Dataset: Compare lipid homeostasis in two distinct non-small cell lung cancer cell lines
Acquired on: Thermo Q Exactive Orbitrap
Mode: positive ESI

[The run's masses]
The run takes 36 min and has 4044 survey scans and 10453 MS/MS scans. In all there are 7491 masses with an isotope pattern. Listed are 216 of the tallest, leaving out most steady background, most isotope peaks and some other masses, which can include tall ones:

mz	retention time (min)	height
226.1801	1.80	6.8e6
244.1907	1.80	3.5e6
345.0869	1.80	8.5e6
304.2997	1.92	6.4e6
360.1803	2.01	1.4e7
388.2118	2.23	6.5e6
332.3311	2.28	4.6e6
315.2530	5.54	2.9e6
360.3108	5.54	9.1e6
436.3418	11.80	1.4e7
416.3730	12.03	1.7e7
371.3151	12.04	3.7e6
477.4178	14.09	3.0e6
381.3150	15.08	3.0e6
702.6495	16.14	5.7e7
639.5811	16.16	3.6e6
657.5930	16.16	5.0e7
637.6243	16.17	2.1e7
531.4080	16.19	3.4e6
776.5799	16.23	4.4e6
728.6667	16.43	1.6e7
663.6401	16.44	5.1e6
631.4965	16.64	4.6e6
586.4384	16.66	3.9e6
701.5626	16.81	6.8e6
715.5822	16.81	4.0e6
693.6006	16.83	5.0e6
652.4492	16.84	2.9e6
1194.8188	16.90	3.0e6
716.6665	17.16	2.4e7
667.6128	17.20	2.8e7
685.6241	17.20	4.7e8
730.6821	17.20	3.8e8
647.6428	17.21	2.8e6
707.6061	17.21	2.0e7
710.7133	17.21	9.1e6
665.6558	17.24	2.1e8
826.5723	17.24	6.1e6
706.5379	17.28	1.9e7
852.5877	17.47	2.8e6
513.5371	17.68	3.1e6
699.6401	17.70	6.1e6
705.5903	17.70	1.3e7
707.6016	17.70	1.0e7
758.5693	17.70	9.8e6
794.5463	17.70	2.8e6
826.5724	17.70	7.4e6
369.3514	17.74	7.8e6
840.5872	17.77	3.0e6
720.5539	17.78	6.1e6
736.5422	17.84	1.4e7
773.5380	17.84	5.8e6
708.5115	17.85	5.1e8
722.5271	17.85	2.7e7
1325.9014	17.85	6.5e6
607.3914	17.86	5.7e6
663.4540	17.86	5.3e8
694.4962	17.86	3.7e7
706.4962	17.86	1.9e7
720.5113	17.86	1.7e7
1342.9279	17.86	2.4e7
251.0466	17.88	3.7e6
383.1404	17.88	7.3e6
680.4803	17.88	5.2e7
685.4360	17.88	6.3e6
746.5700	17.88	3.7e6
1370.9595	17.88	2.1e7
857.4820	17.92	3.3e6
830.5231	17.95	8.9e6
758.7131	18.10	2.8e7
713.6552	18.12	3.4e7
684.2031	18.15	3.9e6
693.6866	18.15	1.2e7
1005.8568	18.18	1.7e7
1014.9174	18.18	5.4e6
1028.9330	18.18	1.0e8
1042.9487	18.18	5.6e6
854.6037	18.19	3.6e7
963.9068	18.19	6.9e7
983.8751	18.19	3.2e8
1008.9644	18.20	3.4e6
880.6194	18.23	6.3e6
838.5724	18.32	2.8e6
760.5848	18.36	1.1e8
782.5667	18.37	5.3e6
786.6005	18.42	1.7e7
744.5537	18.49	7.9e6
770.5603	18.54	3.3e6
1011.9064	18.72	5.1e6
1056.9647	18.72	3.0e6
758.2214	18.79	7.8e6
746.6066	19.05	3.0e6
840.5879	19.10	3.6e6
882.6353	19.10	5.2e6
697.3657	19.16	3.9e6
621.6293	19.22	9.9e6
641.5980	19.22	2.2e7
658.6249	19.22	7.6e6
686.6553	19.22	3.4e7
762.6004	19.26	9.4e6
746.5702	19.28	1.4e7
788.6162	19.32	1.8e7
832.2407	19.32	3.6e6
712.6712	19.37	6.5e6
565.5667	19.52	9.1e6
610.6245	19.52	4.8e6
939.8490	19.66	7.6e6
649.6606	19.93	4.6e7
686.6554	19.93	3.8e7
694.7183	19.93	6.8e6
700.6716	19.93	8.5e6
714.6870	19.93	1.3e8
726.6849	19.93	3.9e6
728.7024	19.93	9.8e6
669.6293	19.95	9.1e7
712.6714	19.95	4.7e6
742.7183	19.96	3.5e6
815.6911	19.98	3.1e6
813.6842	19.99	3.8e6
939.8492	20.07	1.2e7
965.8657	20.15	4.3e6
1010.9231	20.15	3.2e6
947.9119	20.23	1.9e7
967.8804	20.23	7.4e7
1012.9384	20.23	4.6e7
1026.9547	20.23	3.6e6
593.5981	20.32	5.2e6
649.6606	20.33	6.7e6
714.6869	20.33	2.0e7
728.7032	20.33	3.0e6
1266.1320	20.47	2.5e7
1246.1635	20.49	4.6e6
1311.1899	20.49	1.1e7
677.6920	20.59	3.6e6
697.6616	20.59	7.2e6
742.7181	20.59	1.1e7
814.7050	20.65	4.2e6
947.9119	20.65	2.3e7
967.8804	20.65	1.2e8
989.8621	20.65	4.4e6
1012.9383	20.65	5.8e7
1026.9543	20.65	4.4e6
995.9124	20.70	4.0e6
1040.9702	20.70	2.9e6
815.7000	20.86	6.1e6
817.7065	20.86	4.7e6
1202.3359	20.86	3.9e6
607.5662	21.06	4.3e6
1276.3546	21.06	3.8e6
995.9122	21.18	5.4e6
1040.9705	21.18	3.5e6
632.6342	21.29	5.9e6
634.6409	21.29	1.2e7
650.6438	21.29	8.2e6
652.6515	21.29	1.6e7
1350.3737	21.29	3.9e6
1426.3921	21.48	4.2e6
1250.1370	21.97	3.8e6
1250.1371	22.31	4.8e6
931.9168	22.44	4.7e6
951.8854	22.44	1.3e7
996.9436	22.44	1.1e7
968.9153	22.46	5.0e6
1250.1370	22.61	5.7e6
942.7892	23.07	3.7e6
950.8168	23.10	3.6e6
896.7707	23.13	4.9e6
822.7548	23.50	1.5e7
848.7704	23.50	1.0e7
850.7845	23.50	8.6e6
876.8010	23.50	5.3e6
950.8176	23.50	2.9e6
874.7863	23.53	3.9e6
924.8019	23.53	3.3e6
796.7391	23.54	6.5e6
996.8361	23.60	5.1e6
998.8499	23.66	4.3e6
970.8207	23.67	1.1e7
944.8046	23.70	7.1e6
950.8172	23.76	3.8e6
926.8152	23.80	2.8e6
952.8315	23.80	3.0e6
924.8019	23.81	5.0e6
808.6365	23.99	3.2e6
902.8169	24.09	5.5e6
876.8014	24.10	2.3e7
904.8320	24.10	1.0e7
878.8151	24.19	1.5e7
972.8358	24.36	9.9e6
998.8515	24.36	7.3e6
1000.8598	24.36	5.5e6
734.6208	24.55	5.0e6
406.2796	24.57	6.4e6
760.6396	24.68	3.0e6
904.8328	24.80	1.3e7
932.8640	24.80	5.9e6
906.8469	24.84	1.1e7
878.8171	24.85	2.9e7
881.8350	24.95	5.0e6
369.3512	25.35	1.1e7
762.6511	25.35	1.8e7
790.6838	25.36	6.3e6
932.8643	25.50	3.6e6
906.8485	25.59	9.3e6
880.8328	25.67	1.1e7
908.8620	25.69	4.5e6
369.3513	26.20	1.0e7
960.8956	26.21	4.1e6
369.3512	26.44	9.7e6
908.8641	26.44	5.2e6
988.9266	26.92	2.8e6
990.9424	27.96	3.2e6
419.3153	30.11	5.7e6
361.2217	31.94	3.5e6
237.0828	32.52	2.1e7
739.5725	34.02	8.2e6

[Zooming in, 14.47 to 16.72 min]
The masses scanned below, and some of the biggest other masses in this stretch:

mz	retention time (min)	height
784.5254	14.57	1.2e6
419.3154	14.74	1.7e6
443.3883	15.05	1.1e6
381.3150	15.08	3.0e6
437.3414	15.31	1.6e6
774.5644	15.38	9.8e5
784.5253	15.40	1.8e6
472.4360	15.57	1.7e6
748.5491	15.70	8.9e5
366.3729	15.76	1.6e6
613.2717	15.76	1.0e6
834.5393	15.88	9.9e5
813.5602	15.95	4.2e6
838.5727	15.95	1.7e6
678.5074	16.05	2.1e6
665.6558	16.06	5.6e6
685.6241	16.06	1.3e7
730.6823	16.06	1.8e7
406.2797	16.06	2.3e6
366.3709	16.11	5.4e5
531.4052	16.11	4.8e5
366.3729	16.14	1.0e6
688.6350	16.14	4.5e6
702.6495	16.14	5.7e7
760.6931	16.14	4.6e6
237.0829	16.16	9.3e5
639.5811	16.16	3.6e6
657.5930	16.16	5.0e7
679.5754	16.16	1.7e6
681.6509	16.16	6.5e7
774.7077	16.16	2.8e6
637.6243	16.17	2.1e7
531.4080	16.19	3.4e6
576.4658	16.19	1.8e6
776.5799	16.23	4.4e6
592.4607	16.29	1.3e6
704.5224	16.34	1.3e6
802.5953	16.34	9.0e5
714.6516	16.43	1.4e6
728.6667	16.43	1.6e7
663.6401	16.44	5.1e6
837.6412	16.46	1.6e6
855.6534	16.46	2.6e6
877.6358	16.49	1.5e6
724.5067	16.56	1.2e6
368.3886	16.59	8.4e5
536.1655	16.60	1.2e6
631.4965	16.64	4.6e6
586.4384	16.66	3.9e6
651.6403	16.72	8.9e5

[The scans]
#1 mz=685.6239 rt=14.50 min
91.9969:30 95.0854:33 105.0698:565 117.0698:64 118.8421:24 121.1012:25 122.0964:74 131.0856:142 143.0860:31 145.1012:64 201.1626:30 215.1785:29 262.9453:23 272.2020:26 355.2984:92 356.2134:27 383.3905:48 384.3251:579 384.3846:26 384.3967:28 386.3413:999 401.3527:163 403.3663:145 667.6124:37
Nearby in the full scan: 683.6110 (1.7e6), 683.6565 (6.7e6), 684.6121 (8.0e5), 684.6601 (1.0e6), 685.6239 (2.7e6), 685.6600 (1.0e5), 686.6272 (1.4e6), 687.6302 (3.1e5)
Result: Tentative composition C44H81N2O3+.
Peak formulas, by exact mass:
- 105.0698 C8H9+
- 117.0698 C9H9+
- 122.0964 C8H12N+
- 131.0856 C10H11+
- 145.1012 C11H13+
- 355.2984 C25H39O+
- 384.3251 C26H42NO+
- 386.3413 C26H44NO+
- 401.3527 C26H45N2O+
- 403.3663 C26H47N2O+
Ranked candidates for C44H80N2O3 [M+H]+:
- CCCCCCCCCCCCCCCCCC(=O)NCc1cccc(CNC(=O)CCCCCCCCCCC(O)CCCCCC)c1 (0.15)
- CCCCCCCCCCCCCCCCCC(=O)NCc1ccc(CNC(=O)CCCCCCCCCCC(O)CCCCCC)cc1 (in silico) (0.04)
- not listed (0.81)

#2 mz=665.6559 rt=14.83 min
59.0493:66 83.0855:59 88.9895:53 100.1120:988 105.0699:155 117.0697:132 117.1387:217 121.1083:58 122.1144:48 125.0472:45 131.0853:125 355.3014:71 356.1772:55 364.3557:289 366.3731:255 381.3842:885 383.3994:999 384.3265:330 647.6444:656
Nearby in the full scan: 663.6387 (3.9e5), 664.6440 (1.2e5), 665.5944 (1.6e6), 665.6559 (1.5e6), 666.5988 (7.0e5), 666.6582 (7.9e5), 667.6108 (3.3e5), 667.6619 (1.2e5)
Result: Ion C42H85N2O3+, likely [M+H]+ of C42H84N2O3; structure open.
Peak formulas, by exact mass:
- 59.0493 C3H7O+
- 83.0855 C6H11+
- 100.1120 C6H14N+
- 105.0699 C8H9+
- 117.0697 C9H9+
- 117.1387 C6H17N2+
- 131.0853 C10H11+
- 364.3557 C24H46NO+
- 366.3731 C24H48NO+
- 381.3842 C24H49N2O+
- 383.3994 C24H51N2O+
- 647.6444 C42H83N2O2+
Ranked candidates for C42H84N2O3 [M+H]+:
- CCCCCCCCCCCCCCCCCC(=O)NCCCCCCNC(=O)CCCCCCCCCCC(O)CCCCCC (in silico) (0.18)
- CCCCCCCCCCCCCCCCCC(=O)NCCCCCCNC(=O)CC(O)CCCCCCCCCCCCCCC (in silico) (0.03)
- not listed (0.79)

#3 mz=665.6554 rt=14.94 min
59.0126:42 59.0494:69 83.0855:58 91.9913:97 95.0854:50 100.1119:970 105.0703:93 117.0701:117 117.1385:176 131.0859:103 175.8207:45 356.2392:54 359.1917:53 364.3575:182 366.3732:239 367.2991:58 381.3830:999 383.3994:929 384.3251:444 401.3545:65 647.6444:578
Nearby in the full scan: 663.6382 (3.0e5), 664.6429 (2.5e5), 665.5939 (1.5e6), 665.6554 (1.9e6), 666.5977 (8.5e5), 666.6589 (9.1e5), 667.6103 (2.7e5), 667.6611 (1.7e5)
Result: Ion C42H85N2O3+, likely [M+H]+ of C42H84N2O3; structure open.
Peak formulas, by exact mass:
- 59.0126 C2H3O2+
- 59.0494 C3H7O+
- 83.0855 C6H11+
- 95.0854 C7H11+
- 100.1119 C6H14N+
- 105.0703 C8H9+
- 117.0701 C9H9+
- 117.1385 C6H17N2+
- 131.0859 C10H11+
- 364.3575 C24H46NO+
- 366.3732 C24H48NO+
- 381.3830 C24H49N2O+
- 383.3994 C24H51N2O+
- 647.6444 C42H83N2O2+
Ranked candidates for C42H84N2O3 [M+H]+:
- CCCCCCCCCCCCCCCCCC(=O)NCCCCCCNC(=O)CCCCCCCCCCC(O)CCCCCC (in silico) (0.18)
- CCCCCCCCCCCCCCCCCC(=O)NCCCCCCNC(=O)CC(O)CCCCCCCCCCCCCCC (in silico) (0.03)
- not listed (0.79)

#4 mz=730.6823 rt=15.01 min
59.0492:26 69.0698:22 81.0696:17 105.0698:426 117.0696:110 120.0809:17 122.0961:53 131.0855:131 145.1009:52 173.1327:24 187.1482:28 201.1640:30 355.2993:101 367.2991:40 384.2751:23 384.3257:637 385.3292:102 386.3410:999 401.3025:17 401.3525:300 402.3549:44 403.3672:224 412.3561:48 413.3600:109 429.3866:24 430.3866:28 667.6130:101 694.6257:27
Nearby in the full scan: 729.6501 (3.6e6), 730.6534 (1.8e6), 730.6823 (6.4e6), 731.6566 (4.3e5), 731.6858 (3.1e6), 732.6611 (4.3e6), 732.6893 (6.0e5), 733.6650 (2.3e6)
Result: By mass alone: 145.1009 C11H13+, 131.0855 C10H11+, 122.0961 C8H12N+, 117.0696 C9H9+, 105.0698 C8H9+. Ranked ion formulas (unconfirmed): C44H93NO4P+ 0.30; C46H88N3O3+ 0.09. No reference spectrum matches.

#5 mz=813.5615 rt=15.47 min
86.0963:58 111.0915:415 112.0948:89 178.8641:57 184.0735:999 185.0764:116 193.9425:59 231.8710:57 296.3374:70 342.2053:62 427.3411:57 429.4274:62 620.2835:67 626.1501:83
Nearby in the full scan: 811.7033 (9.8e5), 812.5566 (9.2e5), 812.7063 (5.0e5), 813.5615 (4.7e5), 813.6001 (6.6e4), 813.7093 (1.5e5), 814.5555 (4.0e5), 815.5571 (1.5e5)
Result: By mass alone: 111.0915 C6H11N2+, 86.0963 C5H12N+. Formula: undetermined. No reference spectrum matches.

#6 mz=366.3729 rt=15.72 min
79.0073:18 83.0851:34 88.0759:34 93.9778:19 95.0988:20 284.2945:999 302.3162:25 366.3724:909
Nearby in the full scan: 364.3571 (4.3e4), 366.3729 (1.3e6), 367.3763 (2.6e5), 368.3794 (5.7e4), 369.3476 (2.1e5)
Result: Ion formula C24H48NO+; adduct and structure open.
Peak formulas, by exact mass:
- 284.2945 C18H38NO+
- 366.3724 C24H48NO+ (precursor)

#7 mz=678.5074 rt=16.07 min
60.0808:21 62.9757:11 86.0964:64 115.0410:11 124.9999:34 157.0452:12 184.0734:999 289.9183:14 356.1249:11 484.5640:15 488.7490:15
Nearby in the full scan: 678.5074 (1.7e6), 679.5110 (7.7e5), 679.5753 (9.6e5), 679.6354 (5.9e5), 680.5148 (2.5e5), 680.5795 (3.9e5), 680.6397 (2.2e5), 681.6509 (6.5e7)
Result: Lipid: PC 28:0 (C36H72NO8P, [M+H]+).
Peak formulas, by exact mass:
- 86.0964 C5H12N+
- 184.0734 C5H15NO4P+

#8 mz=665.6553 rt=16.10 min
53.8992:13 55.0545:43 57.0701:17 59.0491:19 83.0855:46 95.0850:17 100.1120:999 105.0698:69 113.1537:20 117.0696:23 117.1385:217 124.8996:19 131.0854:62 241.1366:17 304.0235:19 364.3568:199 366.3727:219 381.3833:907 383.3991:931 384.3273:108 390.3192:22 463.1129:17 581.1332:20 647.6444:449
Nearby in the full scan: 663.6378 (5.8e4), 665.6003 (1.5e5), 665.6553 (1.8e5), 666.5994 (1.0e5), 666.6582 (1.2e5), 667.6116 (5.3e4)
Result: Ion C42H85N2O3+, likely [M+H]+ of C42H84N2O3; structure open. Likely class: Fatty Acyls.
Peak formulas, by exact mass:
- 55.0545 C4H7+
- 83.0855 C6H11+
- 100.1120 C6H14N+
- 105.0698 C8H9+
- 117.1385 C6H17N2+
- 131.0854 C10H11+
- 364.3568 C24H46NO+
- 366.3727 C24H48NO+
- 381.3833 C24H49N2O+
- 383.3991 C24H51N2O+
- 647.6444 C42H83N2O2+
Ranked candidates for C42H84N2O3 [M+H]+:
- CCCCCCCCCCCCCCCCCC(=O)NCCCCCCNC(=O)CCCCCCCCCCC(O)CCCCCC (in silico) (0.18)
- CCCCCCCCCCCCCCCCCC(=O)NCCCCCCNC(=O)CC(O)CCCCCCCCCCCCCCC (in silico) (0.03)
- not listed (0.79)

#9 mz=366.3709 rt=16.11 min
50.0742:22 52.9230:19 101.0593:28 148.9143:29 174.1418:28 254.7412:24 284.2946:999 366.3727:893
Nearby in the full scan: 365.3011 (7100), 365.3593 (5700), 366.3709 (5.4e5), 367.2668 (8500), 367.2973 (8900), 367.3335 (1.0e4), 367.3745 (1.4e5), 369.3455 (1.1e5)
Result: Tentative composition C24H48NO+. This scan alone may not settle the call.
Peak formulas, by exact mass:
- 284.2946 C18H38NO+
- 366.3727 C24H48NO+ (precursor)
Ranked candidates for C24H47NO [M+H]+:
- N-cyclohexyloctadecanamide, CCCCCCCCCCCCCCCCCC(=O)NC1CCCCC1 (0.14)
- N-(3-ethylcyclobutyl)octadecanamide, CCCCCCCCCCCCCCCCCC(=O)NC1CC(CC)C1 (0.03)
- not listed (0.83)

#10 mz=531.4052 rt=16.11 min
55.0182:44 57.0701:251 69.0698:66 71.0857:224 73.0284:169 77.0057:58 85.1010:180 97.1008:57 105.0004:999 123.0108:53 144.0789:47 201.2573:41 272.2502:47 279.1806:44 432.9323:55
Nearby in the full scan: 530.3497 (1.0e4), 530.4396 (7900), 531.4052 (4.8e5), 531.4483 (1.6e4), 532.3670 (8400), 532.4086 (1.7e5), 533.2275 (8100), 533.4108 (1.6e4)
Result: Likely CCCCCCCCCCCCOC(=O)CCSCCC(=O)OCCCCCCC(O)CCCCC or a close isomer (C30H58O5S, [M+H]+). Likely class: Carboxylic acids and derivatives.
Peak formulas, by exact mass:
- 55.0182 C3H3O+
- 57.0701 C4H9+
- 69.0698 C5H9+
- 71.0857 C5H11+
- 73.0284 C3H5O2+
- 77.0057 C2H5OS+
- 85.1010 C6H13+
- 97.1008 C7H13+
- 105.0004 C3H5O2S+
- 123.0108 C3H7O3S+

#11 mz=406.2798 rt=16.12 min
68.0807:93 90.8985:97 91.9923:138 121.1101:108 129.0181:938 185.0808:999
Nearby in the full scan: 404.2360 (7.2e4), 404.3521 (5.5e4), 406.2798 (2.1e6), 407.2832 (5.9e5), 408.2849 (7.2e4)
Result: Ion C20H40NO7+, likely [M+NH4]+ of C20H36O7; structure open. This scan alone may not settle the call.
Peak formulas, by exact mass:
- 129.0181 C5H5O4+
- 185.0808 C9H13O4+
Ranked candidates for C20H36O7 [M+NH4]+:
- CCCCCCOC(=O)C(O)(CC(=O)OCCCC)CC(=O)OCCCC (0.25)
- CCCCCCOC(=O)CC(O)(CC(=O)OCCCC)C(=O)OCCCC (in silico) (0.13)
- tributyl 2-ethoxypropane-1,2,3-tricarboxylate, CCCCOC(=O)CC(CC(=O)OCCCC)(OCC)C(=O)OCCCC (0.03)
- not listed (0.59)

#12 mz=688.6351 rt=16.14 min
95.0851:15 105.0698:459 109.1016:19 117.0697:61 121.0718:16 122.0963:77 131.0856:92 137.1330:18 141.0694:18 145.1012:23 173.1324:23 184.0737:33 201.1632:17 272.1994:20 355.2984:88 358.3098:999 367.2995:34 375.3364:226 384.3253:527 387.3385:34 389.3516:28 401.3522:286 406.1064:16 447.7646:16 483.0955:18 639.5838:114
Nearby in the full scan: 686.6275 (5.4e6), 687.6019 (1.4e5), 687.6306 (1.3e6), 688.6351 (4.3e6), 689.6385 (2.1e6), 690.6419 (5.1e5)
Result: By mass alone: 131.0856 C10H11+, 122.0963 C8H12N+, 117.0697 C9H9+, 105.0698 C8H9+. Formula: undetermined. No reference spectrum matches.

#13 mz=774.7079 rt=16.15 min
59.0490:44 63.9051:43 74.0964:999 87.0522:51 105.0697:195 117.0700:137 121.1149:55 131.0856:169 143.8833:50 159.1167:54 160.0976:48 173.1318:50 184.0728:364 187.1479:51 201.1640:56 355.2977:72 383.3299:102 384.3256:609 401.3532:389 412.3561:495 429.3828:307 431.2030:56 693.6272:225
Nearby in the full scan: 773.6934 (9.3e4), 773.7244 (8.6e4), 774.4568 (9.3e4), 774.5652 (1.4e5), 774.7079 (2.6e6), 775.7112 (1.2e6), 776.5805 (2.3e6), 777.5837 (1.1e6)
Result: By mass alone: 159.1167 C12H15+, 131.0856 C10H11+, 117.0700 C9H9+, 105.0697 C8H9+, 74.0964 C4H12N+. Formula: undetermined. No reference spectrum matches.

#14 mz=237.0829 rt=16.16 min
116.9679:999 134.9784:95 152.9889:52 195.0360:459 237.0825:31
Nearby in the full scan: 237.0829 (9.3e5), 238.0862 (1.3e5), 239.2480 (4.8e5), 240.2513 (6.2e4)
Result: Likely inorganic or metal-containing ion.

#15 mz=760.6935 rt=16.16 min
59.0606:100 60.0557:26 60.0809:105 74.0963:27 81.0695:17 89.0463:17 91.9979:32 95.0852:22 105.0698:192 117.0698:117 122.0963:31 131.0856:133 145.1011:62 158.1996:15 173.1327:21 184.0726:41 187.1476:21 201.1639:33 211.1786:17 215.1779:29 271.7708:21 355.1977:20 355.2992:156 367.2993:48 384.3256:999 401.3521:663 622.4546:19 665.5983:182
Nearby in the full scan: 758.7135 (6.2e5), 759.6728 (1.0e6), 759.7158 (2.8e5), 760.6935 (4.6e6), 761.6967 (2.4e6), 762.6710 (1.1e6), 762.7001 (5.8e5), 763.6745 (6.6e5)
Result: By mass alone: 145.1011 C11H13+, 131.0856 C10H11+, 117.0698 C9H9+, 105.0698 C8H9+, 60.0809 C3H10N+, 59.0606 C2H7N2+. Formula: undetermined. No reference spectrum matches.

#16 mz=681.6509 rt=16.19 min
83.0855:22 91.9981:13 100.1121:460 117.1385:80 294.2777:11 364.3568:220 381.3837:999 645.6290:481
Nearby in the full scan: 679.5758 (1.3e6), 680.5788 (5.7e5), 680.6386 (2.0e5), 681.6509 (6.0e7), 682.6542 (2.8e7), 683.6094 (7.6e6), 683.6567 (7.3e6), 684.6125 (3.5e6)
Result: Tentatively CCCCCCC(O)CCCCCCCCCCC(=O)NCCCCCCNC(=O)CCCCCCCCCCC(O)CCCCCC or a related isomer (C42H84N2O4, [M+H]+). Likely class: Fatty Acyls.
Peak formulas, by exact mass:
- 100.1121 C6H14N+
- 117.1385 C6H17N2+
- 364.3568 C24H46NO+
- 381.3837 C24H49N2O+
- 645.6290 C42H81N2O2+

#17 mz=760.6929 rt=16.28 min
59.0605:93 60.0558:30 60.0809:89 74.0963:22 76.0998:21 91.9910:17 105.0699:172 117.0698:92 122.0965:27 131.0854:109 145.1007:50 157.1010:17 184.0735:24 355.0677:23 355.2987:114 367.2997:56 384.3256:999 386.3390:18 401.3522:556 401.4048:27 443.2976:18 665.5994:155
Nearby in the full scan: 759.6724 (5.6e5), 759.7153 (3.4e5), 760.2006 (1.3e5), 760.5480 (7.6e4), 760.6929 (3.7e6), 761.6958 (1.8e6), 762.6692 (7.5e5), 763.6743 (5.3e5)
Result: By mass alone: 145.1007 C11H13+, 131.0854 C10H11+, 117.0698 C9H9+, 105.0699 C8H9+, 60.0809 C3H10N+, 59.0605 C2H7N2+. Formula: undetermined. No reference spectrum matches.

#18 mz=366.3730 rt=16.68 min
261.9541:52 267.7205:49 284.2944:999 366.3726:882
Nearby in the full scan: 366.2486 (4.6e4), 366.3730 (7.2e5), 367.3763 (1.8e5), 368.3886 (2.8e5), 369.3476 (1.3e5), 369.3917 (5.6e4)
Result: Ion formula C24H48NO+; adduct and structure open.
Peak formulas, by exact mass:
- 284.2944 C18H38NO+
- 366.3726 C24H48NO+ (precursor)
Ranked candidates for C24H47NO [M+H]+:
- N-cyclohexyloctadecanamide, CCCCCCCCCCCCCCCCCC(=O)NC1CCCCC1 (0.12)
- N-(3-ethylcyclobutyl)octadecanamide, CCCCCCCCCCCCCCCCCC(=O)NC1CC(CC)C1 (0.04)
- not listed (0.84)

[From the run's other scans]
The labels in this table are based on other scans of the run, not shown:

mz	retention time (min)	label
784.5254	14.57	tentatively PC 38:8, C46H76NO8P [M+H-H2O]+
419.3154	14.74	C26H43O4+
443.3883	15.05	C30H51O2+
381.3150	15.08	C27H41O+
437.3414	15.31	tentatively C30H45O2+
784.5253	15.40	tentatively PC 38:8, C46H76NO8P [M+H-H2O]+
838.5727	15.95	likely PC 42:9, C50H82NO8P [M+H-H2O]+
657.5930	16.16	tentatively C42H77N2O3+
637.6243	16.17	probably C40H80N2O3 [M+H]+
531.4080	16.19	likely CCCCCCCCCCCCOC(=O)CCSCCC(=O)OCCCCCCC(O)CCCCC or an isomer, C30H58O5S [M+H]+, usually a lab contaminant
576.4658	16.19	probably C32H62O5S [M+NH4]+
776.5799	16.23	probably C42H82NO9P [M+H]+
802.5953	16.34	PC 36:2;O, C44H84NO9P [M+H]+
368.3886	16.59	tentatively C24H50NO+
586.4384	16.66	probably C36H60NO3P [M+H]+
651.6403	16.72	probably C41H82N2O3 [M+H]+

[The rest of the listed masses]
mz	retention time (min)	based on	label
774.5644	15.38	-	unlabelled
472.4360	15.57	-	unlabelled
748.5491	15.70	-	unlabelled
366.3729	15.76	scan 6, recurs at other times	C24H48NO+ (perhaps background, or a peak's tail)
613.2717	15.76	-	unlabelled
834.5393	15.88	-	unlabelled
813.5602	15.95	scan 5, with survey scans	probably an isotope peak of 812.5568
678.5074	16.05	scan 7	PC 28:0, C36H72NO8P [M+H]+
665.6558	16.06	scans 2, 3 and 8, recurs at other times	probably C42H84N2O3 [M+H]+ (perhaps background, or a peak's tail)
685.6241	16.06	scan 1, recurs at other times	tentatively C44H81N2O3+ (perhaps background, or a peak's tail)
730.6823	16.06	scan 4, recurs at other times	unlabelled (perhaps background, or a peak's tail)
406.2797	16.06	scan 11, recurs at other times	probably C20H36O7 [M+NH4]+ (perhaps background, or a peak's tail)
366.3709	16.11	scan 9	tentatively C24H48NO+
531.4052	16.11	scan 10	likely CCCCCCCCCCCCOC(=O)CCSCCC(=O)OCCCCCCC(O)CCCCC or an isomer, C30H58O5S [M+H]+, usually a lab contaminant
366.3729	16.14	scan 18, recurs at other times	C24H48NO+ (perhaps background, or a peak's tail)
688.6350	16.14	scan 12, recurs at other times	unlabelled (perhaps background, or a peak's tail)
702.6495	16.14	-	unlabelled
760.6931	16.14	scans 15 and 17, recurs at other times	unlabelled (perhaps background, or a peak's tail)
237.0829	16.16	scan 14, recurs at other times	probably an inorganic or metal-containing ion (perhaps background, or a peak's tail)
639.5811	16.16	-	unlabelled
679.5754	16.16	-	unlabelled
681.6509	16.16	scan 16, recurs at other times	tentatively CCCCCCC(O)CCCCCCCCCCC(=O)NCCCCCCNC(=O)CCCCCCCCCCC(O)CCCCCC or an isomer, C42H84N2O4 [M+H]+, usually a lab contaminant (perhaps background, or a peak's tail)
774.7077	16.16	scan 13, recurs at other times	unlabelled (perhaps background, or a peak's tail)
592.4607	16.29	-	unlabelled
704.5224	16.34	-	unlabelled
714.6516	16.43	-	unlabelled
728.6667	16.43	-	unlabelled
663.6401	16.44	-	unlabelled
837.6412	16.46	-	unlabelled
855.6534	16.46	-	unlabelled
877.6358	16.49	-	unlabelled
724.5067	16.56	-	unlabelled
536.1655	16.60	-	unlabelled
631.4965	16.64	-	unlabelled